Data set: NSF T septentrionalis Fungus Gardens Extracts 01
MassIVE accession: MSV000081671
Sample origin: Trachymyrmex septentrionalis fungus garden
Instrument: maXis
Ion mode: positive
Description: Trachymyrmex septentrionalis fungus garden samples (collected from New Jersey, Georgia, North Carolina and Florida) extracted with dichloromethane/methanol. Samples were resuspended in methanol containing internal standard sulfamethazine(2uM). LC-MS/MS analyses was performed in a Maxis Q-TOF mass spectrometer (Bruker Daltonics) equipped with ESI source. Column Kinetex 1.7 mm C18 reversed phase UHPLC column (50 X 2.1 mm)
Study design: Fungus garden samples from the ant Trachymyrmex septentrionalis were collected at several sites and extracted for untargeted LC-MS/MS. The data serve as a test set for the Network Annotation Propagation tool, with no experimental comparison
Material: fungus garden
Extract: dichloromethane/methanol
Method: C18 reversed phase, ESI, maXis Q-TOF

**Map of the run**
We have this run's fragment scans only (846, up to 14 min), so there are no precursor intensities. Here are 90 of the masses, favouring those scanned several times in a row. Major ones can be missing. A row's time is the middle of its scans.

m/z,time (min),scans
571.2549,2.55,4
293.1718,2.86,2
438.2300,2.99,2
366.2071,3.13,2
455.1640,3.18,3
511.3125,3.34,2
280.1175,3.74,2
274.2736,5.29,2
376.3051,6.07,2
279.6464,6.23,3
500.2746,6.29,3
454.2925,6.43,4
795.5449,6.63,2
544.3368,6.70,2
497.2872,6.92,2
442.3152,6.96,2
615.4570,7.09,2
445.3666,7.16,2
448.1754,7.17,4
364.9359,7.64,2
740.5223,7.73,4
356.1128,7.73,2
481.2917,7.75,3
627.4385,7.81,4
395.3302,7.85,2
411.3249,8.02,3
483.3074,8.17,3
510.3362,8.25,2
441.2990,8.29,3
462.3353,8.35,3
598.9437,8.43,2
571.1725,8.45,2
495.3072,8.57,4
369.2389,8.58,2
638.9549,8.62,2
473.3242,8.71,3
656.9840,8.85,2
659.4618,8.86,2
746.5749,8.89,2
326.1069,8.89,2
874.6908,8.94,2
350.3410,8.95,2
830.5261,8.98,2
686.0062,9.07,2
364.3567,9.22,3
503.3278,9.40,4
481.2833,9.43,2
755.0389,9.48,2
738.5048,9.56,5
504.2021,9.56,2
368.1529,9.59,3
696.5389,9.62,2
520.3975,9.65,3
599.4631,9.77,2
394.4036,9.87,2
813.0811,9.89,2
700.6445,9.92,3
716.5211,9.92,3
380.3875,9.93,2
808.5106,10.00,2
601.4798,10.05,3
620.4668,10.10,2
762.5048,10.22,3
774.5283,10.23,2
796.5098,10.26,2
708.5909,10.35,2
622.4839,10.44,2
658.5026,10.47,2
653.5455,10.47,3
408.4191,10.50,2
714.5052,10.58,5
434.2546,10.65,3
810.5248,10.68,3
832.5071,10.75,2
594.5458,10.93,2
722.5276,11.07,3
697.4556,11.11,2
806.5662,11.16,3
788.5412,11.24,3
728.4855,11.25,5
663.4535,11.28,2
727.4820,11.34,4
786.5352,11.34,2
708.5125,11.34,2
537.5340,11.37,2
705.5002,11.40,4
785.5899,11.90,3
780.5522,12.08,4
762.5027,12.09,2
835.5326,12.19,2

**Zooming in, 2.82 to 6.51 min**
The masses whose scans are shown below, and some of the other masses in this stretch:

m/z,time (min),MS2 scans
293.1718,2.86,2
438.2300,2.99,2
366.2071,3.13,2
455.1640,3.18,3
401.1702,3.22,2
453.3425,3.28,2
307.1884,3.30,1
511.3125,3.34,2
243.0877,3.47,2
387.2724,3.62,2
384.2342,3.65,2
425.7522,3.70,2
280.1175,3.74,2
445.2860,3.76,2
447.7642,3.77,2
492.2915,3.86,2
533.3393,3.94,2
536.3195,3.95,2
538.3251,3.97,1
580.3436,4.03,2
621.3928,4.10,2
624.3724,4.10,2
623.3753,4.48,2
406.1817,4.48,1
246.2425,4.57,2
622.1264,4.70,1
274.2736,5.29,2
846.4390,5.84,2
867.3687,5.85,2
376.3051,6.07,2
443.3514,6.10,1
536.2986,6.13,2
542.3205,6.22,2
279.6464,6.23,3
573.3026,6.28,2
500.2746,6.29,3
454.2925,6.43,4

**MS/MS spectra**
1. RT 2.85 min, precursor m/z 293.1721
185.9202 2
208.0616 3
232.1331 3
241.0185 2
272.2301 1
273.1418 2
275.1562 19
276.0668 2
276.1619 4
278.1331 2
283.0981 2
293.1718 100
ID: Ion formula C15H26NaO4+; adduct and structure open. This scan alone may not settle the call.

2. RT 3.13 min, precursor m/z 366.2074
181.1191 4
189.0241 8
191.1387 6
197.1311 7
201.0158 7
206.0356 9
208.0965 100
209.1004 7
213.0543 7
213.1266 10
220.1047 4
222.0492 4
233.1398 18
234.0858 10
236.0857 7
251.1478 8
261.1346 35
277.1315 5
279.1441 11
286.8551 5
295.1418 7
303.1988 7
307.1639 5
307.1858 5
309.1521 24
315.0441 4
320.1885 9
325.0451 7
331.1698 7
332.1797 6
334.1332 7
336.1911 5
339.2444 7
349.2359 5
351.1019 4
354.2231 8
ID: Tentative formulas, best first: C23H28NO3+, score 0.26.

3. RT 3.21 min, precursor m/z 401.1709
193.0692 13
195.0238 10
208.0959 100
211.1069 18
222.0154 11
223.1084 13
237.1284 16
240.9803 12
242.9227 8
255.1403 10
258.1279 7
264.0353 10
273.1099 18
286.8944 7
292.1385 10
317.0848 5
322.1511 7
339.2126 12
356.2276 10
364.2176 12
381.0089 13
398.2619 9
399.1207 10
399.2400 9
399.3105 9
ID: Tentative composition C21H25N2O6+.
Peak assignments: 258.1279 C19H16N+; 223.1084 C11H15N2O3+ (C10H10O3 lost); 222.0154 C10H6O6+•; 211.1069 C10H15N2O3+ (C11H10O3 lost); 208.0959 C11H14NO3+ (C10H11NO3 lost)

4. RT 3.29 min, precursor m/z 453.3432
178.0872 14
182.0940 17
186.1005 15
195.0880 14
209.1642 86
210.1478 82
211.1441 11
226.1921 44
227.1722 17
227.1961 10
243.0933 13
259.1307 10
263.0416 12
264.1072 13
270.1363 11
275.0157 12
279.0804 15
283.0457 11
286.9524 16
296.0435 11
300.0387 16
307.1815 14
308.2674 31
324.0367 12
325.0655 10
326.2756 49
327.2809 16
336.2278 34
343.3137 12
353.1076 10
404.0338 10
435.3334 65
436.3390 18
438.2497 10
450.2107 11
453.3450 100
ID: Ion formula C24H45N4O4+; adduct and structure open. This scan alone may not settle the call.

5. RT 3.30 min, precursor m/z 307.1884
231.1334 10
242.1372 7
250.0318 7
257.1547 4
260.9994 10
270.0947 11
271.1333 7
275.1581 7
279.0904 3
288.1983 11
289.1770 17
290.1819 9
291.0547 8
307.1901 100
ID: Tentative composition C18H27O4+. The call may need more than this one scan.

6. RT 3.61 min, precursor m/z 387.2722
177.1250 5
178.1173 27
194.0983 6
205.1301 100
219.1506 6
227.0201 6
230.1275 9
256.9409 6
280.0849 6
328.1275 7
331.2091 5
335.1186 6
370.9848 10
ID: Ion formula C20H36N4NaO2+; adduct and structure open. This scan alone may not settle the call.
Peak assignments: 331.2091 C16H28N4NaO2+ (C4H8 lost); 205.1301 C10H18N2NaO+ (C10H18N2O lost); 177.1250 C10H18NaO+

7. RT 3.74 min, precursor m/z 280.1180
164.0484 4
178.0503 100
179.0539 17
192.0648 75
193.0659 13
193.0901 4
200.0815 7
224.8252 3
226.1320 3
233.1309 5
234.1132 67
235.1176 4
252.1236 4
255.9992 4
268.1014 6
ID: Ion C14H18NO5+, likely [M+H]+ of C14H17NO5; structure open. This scan alone may not settle the call.
Peak assignments: 252.1236 C13H18NO4+ (CO lost); 234.1132 C13H16NO3+ (CH2O2 lost); 192.0648 C10H10NO3+ (C4H8O2 lost); 178.0503 C9H8NO3+ (C5H10O2 lost)

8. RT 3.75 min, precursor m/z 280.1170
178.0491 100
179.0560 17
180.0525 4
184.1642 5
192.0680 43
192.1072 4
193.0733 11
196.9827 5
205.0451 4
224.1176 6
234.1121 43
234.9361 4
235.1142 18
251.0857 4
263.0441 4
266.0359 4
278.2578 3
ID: Ion C14H18NO5+, likely [M+H]+ of C14H17NO5; structure open. This scan alone may not settle the call.
Peak assignments: 234.1121 C13H16NO3+ (CH2O2 lost); 178.0491 C9H8NO3+ (C5H10O2 lost)

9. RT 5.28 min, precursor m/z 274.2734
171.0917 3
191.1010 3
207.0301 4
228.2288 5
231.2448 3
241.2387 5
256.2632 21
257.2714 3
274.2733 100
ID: Tentative composition C16H36NO2+.
Peak assignments: 274.2733 C16H36NO2+ (precursor); 256.2632 C16H34NO+ (H2O lost)

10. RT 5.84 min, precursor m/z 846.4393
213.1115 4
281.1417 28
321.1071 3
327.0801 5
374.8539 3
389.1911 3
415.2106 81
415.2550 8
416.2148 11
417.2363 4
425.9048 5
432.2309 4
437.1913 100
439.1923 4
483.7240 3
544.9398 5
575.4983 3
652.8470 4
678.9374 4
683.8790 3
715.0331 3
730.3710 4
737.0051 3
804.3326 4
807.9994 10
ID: Tentative composition C48H64NO12+. This ion alone may not settle the call.
Peak assignments: 437.1913 C33H25O+; 432.2309 C31H30NO+; 415.2550 C18H39O10+; 415.2106 C24H31O6+; 281.1417 C18H19NO2+•

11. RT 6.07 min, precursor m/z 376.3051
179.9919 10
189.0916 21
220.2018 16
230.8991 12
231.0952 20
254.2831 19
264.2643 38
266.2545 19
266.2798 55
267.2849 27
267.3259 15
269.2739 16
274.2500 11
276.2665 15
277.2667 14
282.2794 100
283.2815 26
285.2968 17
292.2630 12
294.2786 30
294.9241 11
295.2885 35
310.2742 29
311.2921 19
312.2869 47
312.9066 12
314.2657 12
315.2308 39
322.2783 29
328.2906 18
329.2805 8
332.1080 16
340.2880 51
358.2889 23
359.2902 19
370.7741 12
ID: Ion formula C20H42NO5+; adduct and structure open.

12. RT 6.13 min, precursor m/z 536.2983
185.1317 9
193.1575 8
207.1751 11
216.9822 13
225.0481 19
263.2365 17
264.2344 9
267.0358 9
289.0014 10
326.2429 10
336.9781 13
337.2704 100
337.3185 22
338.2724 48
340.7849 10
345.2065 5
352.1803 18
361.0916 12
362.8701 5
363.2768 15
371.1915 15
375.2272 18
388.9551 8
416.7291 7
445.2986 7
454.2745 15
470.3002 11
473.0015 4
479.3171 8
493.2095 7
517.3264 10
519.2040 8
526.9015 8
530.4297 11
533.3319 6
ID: Tentative composition C25H47NO9P+. This scan alone may not settle the call.

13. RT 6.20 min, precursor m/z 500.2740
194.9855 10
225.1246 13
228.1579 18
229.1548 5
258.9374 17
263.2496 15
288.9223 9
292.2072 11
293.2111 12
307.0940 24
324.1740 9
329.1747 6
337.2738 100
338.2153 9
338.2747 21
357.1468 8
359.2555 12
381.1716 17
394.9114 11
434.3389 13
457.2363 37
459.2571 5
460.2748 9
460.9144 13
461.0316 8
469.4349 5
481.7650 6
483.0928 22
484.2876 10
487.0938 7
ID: Tentatively the lipid LPE 18:2 (C23H44NO7P, [M+Na]+).
Peak assignments: 359.2555 C21H36NaO3+ (C2H8NO4P lost); 337.2738 C21H37O3+ (C2H7NNaO4P lost); 329.1747 C20H25O4+; 307.0940 C12H20O7P+ (C11H24NNa lost); 293.2111 C18H29O3+; 228.1579 C10H23NNaO3+

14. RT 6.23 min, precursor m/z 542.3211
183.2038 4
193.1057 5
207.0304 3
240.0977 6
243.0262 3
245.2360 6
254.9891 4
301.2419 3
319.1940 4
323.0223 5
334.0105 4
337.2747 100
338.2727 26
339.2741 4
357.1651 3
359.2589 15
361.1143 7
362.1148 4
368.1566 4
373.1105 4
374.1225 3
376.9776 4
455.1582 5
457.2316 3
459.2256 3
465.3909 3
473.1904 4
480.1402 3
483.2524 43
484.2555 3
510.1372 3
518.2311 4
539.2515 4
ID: Tentative composition C26H50NNaO7P+. This scan alone may not settle the call.
Peak assignments: 359.2589 C23H35O3+; 337.2747 C21H37O3+

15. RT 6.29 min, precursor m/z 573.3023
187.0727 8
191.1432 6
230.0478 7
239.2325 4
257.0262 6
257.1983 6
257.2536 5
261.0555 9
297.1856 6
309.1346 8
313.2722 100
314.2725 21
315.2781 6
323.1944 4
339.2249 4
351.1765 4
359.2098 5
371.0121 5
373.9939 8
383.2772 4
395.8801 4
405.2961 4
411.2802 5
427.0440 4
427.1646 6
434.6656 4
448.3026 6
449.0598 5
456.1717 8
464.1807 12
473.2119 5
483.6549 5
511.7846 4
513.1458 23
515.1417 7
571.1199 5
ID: Probably LPI 16:0, C25H49O12P, as [M+H]+.
Peak assignments: 473.2119 C19H38O11P+ (C6H12O lost); 383.2772 C22H39O5+; 313.2722 C19H37O3+; 297.1856 C20H25O2+; 191.1432 C13H19O+; 187.0727 C5H16O5P+

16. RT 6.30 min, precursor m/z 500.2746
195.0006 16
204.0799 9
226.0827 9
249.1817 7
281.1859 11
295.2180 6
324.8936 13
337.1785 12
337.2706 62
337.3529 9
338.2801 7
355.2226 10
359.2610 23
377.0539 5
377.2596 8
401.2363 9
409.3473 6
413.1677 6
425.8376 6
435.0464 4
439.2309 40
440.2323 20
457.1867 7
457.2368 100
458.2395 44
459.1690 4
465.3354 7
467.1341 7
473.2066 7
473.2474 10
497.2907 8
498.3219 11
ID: Tentative composition C23H44NNaO7P+.

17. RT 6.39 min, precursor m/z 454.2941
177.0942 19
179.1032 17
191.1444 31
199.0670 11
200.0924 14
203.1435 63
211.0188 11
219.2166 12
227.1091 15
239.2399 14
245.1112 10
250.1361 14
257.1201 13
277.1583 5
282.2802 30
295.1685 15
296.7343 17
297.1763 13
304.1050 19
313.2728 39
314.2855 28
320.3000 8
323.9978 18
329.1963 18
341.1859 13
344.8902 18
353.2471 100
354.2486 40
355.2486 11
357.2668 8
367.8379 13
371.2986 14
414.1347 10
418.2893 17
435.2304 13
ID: Tentative composition C28H40NO4+.

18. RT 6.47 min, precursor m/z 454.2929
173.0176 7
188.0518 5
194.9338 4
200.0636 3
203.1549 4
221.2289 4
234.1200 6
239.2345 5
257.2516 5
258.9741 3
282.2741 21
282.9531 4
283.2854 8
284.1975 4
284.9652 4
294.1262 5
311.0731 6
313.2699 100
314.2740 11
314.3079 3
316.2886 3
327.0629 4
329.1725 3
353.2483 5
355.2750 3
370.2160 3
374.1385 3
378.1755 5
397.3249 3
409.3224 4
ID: Ion formula C21H45NO7P+; adduct and structure open.

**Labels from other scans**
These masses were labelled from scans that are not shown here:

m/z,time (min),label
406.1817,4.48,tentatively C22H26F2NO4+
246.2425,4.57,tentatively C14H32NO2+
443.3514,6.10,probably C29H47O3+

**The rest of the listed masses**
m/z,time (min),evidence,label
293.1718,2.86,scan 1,probably C15H26NaO4+
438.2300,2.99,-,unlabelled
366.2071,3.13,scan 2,unlabelled
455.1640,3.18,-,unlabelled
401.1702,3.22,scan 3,tentatively C21H25N2O6+
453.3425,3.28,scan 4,probably C24H45N4O4+
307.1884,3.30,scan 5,tentatively C18H27O4+
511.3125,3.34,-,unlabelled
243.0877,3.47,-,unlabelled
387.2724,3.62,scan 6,probably C20H36N4NaO2+
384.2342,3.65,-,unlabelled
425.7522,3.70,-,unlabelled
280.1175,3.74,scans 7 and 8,probably C14H17NO5 [M+H]+
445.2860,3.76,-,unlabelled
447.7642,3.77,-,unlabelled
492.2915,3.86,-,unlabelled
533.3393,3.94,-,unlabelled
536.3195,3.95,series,"likely a PEG-type polymer or detergent, one of a series with steps of C2H4O"
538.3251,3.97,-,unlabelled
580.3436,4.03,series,"likely a PEG-type polymer or detergent, one of a series with steps of C2H4O"
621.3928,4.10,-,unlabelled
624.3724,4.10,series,"likely a PEG-type polymer or detergent, one of a series with steps of C2H4O"
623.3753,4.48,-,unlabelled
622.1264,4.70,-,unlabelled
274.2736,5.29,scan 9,tentatively C16H36NO2+
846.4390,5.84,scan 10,tentatively C48H64NO12+
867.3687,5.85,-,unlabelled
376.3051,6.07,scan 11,probably C20H42NO5+
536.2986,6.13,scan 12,tentatively C25H47NO9P+
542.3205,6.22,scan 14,tentatively C26H50NNaO7P+
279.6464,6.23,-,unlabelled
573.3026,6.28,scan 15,"likely LPI 16:0, C25H49O12P [M+H]+"
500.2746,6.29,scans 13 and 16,"tentatively LPE 18:2, C23H44NO7P [M+Na]+"
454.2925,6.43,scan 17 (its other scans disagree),tentatively C28H40NO4+